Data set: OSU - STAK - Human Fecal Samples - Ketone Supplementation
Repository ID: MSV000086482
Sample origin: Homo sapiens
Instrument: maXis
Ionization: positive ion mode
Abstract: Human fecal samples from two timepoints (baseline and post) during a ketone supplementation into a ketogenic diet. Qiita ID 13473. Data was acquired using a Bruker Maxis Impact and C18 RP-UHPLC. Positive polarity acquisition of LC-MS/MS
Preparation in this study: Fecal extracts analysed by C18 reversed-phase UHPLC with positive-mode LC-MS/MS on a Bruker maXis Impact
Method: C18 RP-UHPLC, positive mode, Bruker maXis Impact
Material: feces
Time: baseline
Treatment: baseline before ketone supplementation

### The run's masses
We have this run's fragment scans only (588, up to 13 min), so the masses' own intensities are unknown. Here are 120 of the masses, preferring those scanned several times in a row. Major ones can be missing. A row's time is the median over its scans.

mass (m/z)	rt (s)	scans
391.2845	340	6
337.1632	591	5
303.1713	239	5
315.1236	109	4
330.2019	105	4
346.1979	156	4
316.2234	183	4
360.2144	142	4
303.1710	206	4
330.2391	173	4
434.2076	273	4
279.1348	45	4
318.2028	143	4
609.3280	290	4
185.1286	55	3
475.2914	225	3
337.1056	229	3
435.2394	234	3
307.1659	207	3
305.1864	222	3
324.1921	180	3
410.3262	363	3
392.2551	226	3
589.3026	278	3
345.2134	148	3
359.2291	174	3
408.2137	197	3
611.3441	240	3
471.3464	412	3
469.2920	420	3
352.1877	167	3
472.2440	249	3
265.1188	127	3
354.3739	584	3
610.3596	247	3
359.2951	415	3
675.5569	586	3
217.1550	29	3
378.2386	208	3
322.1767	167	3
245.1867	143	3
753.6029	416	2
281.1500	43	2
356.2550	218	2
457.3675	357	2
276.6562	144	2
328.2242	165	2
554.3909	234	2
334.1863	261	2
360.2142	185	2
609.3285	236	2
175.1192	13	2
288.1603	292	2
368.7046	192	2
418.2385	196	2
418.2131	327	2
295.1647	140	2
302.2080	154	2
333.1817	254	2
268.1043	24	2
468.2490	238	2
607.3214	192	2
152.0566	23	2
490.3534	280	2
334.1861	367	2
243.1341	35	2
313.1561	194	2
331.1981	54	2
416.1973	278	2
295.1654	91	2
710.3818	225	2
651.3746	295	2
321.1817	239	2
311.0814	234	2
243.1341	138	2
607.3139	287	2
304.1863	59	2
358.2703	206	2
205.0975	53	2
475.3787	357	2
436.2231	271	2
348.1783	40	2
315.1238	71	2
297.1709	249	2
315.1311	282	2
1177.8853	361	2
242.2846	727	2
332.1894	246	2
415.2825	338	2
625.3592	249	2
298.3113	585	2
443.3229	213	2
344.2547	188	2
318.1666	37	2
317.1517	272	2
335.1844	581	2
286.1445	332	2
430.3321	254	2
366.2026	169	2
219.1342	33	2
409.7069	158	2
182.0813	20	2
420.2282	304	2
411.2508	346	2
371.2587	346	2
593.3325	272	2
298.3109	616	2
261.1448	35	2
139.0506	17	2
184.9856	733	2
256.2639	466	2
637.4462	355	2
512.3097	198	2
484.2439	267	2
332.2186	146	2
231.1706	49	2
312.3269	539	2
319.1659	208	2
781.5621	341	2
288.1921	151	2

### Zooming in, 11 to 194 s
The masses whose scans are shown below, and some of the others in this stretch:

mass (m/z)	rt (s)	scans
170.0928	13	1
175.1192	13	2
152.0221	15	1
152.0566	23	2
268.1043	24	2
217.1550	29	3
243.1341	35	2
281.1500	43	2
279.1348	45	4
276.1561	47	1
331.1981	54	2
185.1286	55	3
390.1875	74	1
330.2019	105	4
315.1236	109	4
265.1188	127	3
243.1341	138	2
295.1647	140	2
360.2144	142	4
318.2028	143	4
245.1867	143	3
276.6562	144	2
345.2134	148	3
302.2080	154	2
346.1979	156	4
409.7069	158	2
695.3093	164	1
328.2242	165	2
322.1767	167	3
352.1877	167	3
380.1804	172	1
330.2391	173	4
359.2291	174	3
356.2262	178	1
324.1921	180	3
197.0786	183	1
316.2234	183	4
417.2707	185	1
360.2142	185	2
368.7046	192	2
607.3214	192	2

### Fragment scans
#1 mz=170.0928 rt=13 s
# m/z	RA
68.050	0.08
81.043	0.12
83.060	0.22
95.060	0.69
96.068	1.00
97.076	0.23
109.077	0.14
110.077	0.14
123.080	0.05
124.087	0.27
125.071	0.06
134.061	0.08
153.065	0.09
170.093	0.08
Likely 3-methylhistidine, Cn1cncc1CC(N)C(=O)O (C7H11N3O2, [M+H]+). (p = 0.75). Class: Carboxylic acids and derivatives.
Candidates for C7H11N3O2 [M+H]+, with the chance of each: 75% 3-methylhistidine, Cn1cncc1CC(N)C(=O)O; 5% 1-Methyl-L-histidine, Cn1cnc(CC(N)C(=O)O)c1; 20% none of these
Peak assignments: 170.093 precursor; 153.065 C7H9N2O2+; 125.071 C6H9N2O+; 124.087 C6H10N3+; 97.076 C5H9N2+ (*Cc1cncn1C); 95.060 C5H7N2+ (*Cc1cncn1C); 83.060 C4H7N2+ (*c1cncn1C); 68.050 C4H6N+

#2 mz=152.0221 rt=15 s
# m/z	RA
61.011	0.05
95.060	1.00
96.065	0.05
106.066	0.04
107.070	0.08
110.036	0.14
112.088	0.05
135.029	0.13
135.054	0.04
No formula scored well. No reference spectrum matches.

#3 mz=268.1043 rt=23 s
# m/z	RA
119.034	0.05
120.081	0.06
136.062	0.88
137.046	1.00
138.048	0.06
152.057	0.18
Likely Adenosine, Nc1ncnc2c1ncn2C1OC(CO)C(O)C1O (C10H13N5O4, [M+H]+). (p = 0.78).
Candidates for C10H13N5O4 [M+H]+, with the chance of each: 78% Adenosine, Nc1ncnc2c1ncn2C1OC(CO)C(O)C1O; 22% none of these
Peak assignments: 152.057 C5H6N5O+; 137.046 C5H5N4O+; 136.062 C5H6N5+ protonated adenine; 120.081 C8H10N+

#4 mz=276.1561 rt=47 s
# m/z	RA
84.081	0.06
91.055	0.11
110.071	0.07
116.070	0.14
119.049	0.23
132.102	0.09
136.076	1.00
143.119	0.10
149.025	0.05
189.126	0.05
Small ions: 136.076 C8H10NO+, 132.102 C6H14NO2+, 84.081 C5H10N+. Ranked ion formulas (unconfirmed): C11H22N3O5+, score 0.11. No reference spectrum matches.

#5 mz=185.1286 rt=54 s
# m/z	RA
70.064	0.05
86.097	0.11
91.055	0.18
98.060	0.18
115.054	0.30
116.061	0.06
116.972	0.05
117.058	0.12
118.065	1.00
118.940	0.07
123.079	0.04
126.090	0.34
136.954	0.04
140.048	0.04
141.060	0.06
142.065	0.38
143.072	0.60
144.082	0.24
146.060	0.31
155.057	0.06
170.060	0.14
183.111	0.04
Tentative composition C9H17N2O2+. Some main peaks are unassigned, so the spectrum may be mixed.

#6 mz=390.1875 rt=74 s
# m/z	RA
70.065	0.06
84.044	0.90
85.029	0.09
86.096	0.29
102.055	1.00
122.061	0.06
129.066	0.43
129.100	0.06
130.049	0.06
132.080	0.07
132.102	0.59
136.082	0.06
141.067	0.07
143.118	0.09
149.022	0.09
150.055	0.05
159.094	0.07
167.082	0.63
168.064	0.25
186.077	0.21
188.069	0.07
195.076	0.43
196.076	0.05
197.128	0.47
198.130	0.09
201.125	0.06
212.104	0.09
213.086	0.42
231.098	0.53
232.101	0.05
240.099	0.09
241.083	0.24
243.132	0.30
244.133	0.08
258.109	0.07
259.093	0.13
[M+H]+ of C16H27N3O8; a weak lead is Glu-Glu-Ile, CCC(C)C(NC(=O)C(CCC(=O)O)NC(=O)C(N)CCC(=O)O)C(=O)O or something close to it. (p = 0.52).
Peak assignments: 259.093 C10H15N2O6+; 258.109 C10H16N3O5+; 231.098 C9H15N2O5+; 213.086 C9H13N2O4+; 197.128 C10H17N2O2+; 196.076 C13H10NO+; 195.076 C9H11N2O3+; 186.077 C8H12NO4+; 167.082 C8H11N2O2+; 150.055 C8H8NO2+; 143.118 C7H15N2O+; 132.102 C6H14NO2+; 132.080 C9H10N+; 129.066 C5H9N2O2+; 102.055 C4H8NO2+; 86.096 C5H12N+; 85.029 C4H5O2+; 84.044 C4H6NO+; 70.065 C4H8N+

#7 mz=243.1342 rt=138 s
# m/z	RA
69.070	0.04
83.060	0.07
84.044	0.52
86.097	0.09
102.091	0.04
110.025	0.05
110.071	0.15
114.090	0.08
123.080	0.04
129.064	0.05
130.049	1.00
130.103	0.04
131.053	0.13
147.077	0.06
Tentative composition C11H19N2O4+. The call may need more than this one scan. (p = 0.77).
Candidates for C11H18N2O4 [M+H]+, with the chance of each: 12% C=CCCCC(=O)NC(CCC(N)=O)C(=O)O (in silico); 88% none of these
Peak assignments: 147.077 C5H11N2O3+; 130.049 C5H8NO3+; 123.080 C8H11O+; 102.091 C5H12NO+; 86.097 C5H12N+; 84.044 C4H6NO+; 83.060 C4H7N2+; 69.070 C5H9+

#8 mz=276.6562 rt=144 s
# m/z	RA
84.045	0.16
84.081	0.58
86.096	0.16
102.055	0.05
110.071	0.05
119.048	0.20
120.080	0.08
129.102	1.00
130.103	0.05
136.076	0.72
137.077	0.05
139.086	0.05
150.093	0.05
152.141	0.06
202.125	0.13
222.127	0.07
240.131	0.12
No formula scored well. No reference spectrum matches.

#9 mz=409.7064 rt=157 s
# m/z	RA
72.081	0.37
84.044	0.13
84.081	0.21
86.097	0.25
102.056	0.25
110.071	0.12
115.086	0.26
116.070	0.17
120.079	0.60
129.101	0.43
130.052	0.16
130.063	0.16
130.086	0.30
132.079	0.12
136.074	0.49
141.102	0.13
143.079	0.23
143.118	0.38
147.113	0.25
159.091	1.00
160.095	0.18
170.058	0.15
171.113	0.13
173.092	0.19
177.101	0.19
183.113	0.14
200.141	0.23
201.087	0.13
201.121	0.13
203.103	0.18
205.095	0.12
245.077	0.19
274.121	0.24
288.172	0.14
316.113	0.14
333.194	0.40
Small ions: 173.092 C7H13N2O3+, 159.091 C10H11N2+, 143.118 C7H15N2O+, 116.070 C5H10NO2+, 115.086 C5H11N2O+, 110.071 C5H8N3+, 86.097 C5H12N+, 84.081 C5H10N+, 84.044 C4H6NO+, 72.081 C4H10N+. No formula scored well. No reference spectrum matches.

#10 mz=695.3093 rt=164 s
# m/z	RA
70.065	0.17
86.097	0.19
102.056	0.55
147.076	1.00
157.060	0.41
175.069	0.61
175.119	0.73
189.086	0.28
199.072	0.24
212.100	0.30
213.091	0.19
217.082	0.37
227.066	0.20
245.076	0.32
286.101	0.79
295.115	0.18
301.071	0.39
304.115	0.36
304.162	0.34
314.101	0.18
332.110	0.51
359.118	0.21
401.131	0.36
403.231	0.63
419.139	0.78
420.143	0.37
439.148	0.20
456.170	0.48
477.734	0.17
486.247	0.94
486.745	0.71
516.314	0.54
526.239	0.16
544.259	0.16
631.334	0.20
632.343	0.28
Small ions: 157.060 C6H9N2O3+, 147.076 C5H11N2O3+, 86.097 C5H12N+, 70.065 C4H8N+. No formula scored well. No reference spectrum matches.

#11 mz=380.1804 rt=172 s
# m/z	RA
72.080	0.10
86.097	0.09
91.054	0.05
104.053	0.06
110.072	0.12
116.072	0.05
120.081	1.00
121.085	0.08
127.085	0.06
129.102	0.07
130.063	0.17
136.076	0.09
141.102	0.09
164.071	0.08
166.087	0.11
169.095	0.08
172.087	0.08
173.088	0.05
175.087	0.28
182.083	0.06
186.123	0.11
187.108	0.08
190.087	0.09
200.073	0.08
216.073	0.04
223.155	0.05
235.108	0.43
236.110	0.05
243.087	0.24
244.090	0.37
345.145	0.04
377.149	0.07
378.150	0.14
[M+H]+ of C18H25N3O6; a weak lead is Phe-Val-Asp, CC(C)C(NC(=O)C(N)Cc1ccccc1)C(=O)NC(CC(=O)O)C(=O)O or something close to it. (p = 0.52).
Peak assignments: 345.145 C18H21N2O5+; 243.087 C11H15O6+; 235.108 C12H15N2O3+; 187.108 C8H15N2O3+; 186.123 C8H16N3O2+; 175.087 C10H11N2O+; 172.087 C10H10N3+; 166.087 C9H12NO2+; 164.071 C9H10NO2+; 141.102 C7H13N2O+; 136.076 C8H10NO+; 129.102 C6H13N2O+; 120.081 C8H10N+; 110.072 C5H8N3+; 91.054 C7H7+; 86.097 C5H12N+; 72.080 C4H10N+

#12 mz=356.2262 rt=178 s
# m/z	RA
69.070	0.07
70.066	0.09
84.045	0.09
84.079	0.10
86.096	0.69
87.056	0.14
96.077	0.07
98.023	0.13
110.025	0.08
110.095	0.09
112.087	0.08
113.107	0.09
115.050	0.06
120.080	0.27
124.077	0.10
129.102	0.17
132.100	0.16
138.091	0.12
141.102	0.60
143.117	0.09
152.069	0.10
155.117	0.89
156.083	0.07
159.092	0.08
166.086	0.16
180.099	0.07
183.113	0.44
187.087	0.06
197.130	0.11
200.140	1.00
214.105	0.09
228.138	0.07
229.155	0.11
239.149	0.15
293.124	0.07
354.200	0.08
Small ions: 120.080 C8H10N+, 115.050 C4H7N2O2+, 113.107 C6H13N2+, 112.087 C5H10N3+, 98.023 C4H4NO2+, 87.056 C3H7N2O+, 86.096 C5H12N+, 84.045 C4H6NO+, 69.070 C5H9+. No formula scored well. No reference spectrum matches.

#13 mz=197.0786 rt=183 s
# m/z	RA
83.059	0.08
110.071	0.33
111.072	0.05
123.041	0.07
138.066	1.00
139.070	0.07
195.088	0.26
Small ions: 138.066 C6H8N3O+. Ranked ion formulas (unconfirmed): C6H9N6O2+, score 0.42. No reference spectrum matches.

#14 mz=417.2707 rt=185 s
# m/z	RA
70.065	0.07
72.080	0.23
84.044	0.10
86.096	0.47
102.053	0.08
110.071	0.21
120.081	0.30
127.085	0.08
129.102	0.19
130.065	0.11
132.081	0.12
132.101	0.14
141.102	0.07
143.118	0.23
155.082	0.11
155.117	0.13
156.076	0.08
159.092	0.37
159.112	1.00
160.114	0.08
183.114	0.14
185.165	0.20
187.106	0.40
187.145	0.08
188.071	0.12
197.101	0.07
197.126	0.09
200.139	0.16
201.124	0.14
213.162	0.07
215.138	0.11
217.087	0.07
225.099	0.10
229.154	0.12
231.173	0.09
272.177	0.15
Small ions: 159.092 C10H11N2+, 156.076 C6H10N3O2+, 132.081 C9H10N+, 130.065 C9H8N+, 129.102 C6H13N2O+, 120.081 C8H10N+, 110.071 C5H8N3+, 86.096 C5H12N+, 84.044 C4H6NO+, 72.080 C4H10N+, 70.065 C4H8N+. No formula scored well. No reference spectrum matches.

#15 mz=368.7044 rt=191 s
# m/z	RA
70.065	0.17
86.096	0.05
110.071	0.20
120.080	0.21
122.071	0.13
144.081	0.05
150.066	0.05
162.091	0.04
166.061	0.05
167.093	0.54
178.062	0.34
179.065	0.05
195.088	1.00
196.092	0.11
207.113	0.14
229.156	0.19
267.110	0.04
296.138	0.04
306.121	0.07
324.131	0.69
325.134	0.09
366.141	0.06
Small ions: 122.071 C6H8N3+, 120.080 C8H10N+, 110.071 C5H8N3+, 70.065 C4H8N+. No formula scored well. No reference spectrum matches.

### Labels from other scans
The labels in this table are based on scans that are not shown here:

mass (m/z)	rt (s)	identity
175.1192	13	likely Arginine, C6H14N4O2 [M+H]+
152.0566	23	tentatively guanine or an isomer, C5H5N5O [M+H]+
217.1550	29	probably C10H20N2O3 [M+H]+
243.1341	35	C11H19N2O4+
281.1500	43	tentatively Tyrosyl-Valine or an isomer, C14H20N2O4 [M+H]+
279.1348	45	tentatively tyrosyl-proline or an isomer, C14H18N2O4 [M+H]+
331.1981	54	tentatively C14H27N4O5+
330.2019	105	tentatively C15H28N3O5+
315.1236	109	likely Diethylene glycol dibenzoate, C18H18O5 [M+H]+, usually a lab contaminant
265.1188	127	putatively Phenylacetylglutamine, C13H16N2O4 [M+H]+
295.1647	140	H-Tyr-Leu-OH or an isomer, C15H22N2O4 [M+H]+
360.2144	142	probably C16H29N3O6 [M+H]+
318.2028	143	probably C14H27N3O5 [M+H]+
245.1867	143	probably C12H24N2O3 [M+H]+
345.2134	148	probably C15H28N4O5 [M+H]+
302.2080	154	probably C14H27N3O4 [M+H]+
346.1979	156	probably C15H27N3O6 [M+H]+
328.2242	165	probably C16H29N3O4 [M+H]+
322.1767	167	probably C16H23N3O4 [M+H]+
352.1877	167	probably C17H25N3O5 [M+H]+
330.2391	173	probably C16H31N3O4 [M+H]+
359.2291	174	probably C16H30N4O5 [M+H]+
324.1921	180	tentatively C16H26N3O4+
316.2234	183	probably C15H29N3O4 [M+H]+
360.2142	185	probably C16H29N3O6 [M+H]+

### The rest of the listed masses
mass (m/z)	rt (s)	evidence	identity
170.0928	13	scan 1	likely 3-methylhistidine, C7H11N3O2 [M+H]+
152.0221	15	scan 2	unlabelled
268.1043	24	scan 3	likely Adenosine, C10H13N5O4 [M+H]+
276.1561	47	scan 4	unlabelled
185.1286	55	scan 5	tentatively C9H17N2O2+ (the spectrum may be mixed)
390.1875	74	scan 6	tentatively Glu-Glu-Ile or an isomer, C16H27N3O8 [M+H]+
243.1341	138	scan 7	tentatively C11H19N2O4+
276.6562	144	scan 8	unlabelled
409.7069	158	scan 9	unlabelled
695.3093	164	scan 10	unlabelled
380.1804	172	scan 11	tentatively Phe-Val-Asp or an isomer, C18H25N3O6 [M+H]+
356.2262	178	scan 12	unlabelled
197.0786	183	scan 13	unlabelled
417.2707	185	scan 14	unlabelled
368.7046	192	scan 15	unlabelled
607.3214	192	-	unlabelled